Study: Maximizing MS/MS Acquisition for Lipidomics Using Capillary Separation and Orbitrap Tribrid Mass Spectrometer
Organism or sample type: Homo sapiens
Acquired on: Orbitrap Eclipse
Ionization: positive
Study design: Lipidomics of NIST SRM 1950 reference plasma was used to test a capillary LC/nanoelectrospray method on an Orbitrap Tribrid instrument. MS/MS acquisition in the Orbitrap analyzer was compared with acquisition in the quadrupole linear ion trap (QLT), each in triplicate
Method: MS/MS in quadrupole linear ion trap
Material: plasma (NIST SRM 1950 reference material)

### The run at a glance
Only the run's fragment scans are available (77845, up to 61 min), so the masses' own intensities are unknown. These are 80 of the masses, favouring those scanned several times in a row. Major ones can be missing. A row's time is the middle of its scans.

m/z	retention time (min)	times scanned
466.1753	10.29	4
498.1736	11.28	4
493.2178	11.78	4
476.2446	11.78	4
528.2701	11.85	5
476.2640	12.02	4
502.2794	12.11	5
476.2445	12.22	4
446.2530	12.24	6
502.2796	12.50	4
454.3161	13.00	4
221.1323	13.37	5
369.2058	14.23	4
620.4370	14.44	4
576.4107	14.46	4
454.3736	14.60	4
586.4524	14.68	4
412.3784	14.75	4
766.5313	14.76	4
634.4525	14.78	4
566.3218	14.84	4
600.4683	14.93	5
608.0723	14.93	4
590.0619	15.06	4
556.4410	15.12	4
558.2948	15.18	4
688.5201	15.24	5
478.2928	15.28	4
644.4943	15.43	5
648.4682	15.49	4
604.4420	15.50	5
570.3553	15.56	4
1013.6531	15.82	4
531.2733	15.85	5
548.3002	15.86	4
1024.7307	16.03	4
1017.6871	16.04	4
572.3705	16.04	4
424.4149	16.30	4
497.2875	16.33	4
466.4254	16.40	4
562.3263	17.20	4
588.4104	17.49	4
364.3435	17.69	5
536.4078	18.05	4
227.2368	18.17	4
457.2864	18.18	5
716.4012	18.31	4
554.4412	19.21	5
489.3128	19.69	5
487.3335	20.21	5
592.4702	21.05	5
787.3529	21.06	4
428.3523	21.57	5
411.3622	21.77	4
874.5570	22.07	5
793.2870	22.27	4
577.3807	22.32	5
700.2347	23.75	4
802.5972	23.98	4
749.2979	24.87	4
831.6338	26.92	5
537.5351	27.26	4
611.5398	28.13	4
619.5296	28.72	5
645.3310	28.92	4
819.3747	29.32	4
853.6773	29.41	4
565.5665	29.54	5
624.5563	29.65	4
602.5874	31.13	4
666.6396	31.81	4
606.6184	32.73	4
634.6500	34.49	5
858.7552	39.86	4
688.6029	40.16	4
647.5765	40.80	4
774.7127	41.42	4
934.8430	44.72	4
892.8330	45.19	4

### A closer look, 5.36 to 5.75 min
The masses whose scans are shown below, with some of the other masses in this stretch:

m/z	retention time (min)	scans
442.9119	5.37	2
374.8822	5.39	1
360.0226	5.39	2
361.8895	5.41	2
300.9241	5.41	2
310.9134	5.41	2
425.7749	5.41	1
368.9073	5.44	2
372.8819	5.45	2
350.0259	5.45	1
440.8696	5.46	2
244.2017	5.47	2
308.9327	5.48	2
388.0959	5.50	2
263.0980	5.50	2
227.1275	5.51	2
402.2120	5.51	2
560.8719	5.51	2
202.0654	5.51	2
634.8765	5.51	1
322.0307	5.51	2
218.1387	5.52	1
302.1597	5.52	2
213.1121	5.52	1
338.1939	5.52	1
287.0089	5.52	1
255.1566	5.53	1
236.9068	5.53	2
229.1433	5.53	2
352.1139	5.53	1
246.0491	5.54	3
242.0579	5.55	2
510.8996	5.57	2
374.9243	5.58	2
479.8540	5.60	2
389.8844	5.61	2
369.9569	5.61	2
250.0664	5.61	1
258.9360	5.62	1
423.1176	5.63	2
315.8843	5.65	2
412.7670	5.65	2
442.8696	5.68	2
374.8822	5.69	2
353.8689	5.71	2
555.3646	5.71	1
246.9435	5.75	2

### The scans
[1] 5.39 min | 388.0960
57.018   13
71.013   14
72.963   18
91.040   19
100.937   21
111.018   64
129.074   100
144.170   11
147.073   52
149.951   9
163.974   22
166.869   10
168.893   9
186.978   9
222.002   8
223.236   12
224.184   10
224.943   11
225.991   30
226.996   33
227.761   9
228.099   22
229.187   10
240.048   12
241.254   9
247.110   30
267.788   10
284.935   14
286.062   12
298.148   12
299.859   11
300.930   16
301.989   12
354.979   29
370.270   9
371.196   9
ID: No confident formula. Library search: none.

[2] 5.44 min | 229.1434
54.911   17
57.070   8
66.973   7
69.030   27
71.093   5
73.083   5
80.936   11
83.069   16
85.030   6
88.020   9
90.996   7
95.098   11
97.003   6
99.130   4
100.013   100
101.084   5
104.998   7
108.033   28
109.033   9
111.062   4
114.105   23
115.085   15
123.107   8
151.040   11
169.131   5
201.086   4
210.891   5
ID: Ion formula probably C12H21O4+. This ion alone may not settle the call.

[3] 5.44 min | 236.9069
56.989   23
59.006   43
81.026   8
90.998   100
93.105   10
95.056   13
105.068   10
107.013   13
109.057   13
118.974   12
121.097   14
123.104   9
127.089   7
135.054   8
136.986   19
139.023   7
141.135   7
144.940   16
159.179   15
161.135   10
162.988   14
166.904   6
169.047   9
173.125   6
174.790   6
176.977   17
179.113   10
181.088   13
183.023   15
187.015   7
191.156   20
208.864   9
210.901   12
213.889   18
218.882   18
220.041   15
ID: No confident formula. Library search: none.

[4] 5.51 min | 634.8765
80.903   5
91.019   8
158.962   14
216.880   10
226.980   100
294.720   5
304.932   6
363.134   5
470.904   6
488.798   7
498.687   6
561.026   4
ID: Reads as salt cluster ion.

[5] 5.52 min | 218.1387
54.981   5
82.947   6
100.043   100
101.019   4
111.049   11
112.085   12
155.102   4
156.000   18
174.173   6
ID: Ion formula probably C10H20NO4+. Some main peaks are unassigned, so the spectrum may be mixed.

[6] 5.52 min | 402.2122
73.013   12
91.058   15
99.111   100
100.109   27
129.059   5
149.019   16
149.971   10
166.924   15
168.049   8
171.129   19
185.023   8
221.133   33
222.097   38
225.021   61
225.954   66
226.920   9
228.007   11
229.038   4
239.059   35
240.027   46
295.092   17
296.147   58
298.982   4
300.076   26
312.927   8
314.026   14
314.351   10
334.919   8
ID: Reads as siloxane background ion. A better scan would help confirm this.

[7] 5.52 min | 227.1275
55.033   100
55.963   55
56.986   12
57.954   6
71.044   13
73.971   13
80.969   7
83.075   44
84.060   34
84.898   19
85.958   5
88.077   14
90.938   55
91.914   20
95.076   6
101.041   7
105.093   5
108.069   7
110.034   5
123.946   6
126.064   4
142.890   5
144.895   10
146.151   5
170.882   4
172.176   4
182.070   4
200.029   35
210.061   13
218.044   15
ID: The ion is C12H19O4+. A better scan would help confirm this. Some main peaks are unassigned, so the spectrum may be mixed.

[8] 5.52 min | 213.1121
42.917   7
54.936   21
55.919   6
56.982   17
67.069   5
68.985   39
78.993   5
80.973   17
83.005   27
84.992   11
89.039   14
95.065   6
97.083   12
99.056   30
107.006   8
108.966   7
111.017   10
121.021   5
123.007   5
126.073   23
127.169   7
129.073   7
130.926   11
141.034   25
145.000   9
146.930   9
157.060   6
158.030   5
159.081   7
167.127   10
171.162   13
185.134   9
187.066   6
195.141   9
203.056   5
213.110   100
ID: Mass differences fit 3 H2O to 159.081. No confident formula. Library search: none.

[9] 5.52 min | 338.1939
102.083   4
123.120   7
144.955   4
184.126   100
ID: The ion is C16H29NNaO5+. This ion alone may not settle the call.

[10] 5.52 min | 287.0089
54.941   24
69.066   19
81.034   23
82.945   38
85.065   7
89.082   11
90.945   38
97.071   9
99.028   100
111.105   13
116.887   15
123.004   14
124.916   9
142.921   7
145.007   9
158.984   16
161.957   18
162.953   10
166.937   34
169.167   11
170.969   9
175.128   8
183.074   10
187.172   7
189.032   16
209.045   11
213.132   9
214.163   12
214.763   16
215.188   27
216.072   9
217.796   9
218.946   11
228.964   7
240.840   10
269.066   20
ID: Mass differences fit C5H8 to 218.946, H3PO4 to 189.032. No confident formula. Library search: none.

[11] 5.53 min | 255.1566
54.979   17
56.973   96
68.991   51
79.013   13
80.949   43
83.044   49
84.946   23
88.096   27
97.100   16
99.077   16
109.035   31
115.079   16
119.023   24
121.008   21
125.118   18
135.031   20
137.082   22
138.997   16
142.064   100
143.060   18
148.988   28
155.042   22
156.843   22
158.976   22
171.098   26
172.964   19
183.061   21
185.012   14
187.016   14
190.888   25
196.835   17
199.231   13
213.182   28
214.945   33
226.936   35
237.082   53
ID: No confident formula. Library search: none.

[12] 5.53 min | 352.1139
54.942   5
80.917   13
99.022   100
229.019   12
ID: Candidate ion formulas, none certain: C16H19FN3O3S+, score 0.65; C15H18N3O7+, score 0.18. If right, neutral C16H18FN3O3S, [M+H]+. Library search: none.

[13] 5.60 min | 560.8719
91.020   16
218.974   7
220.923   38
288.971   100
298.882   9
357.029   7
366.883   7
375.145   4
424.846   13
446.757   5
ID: Reads as inorganic or metal-containing ion.

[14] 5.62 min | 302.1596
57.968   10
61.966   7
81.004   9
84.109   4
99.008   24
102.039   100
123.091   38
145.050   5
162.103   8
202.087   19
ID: The ion is C14H24NO6+. A better scan would help confirm this. Some main peaks are unassigned, so the spectrum may be mixed.

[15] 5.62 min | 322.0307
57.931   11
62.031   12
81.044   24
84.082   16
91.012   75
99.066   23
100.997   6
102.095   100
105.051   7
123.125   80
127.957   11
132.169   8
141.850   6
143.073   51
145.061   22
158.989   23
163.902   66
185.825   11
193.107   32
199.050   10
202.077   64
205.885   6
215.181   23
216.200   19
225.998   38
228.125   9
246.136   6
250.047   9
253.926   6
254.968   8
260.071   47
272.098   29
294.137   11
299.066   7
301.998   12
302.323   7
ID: No confident formula. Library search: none.

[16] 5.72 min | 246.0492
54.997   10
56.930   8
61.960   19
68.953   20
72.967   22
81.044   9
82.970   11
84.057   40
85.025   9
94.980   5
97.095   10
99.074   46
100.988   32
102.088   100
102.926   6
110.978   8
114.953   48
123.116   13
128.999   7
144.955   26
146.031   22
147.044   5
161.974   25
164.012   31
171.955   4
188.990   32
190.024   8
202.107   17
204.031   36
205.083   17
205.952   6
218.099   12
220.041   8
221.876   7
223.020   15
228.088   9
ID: No confident formula. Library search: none.

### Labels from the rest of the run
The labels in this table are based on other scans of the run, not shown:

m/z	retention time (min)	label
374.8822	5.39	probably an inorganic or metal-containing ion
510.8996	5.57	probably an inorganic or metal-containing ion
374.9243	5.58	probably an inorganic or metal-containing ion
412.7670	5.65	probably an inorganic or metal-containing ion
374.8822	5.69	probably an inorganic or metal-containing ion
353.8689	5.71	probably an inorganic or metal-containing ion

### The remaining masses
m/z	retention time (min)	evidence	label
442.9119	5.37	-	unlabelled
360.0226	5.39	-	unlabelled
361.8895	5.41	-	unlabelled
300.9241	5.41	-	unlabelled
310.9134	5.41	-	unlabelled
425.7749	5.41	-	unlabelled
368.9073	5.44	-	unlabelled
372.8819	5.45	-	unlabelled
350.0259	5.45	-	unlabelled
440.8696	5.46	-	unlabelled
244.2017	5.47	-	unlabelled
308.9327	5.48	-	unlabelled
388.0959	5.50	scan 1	unlabelled
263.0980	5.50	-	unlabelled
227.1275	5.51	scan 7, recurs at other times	probably C12H19O4+ (the spectrum may be mixed) (perhaps background, or a peak's tail)
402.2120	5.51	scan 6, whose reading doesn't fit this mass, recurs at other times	unlabelled (perhaps background, or a peak's tail)
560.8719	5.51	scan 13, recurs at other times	probably an inorganic or metal-containing ion (perhaps background, or a peak's tail)
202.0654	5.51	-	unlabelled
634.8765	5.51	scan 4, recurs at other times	probably a salt cluster ion (perhaps background, or a peak's tail)
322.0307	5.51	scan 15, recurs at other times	unlabelled (perhaps background, or a peak's tail)
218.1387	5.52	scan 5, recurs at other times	tentatively C10H20NO4+ (the spectrum may be mixed) (perhaps background, or a peak's tail)
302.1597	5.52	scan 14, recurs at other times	probably C14H24NO6+ (the spectrum may be mixed) (perhaps background, or a peak's tail)
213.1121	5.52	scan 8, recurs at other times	unlabelled (perhaps background, or a peak's tail)
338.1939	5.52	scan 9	probably C16H29NNaO5+
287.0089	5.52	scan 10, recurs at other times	unlabelled (perhaps background, or a peak's tail)
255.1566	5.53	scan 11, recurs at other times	unlabelled (perhaps background, or a peak's tail)
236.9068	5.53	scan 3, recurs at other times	unlabelled (perhaps background, or a peak's tail)
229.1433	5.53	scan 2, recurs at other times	tentatively C12H21O4+ (perhaps background, or a peak's tail)
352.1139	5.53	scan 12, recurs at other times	unlabelled (perhaps background, or a peak's tail)
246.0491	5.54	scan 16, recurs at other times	unlabelled (perhaps background, or a peak's tail)
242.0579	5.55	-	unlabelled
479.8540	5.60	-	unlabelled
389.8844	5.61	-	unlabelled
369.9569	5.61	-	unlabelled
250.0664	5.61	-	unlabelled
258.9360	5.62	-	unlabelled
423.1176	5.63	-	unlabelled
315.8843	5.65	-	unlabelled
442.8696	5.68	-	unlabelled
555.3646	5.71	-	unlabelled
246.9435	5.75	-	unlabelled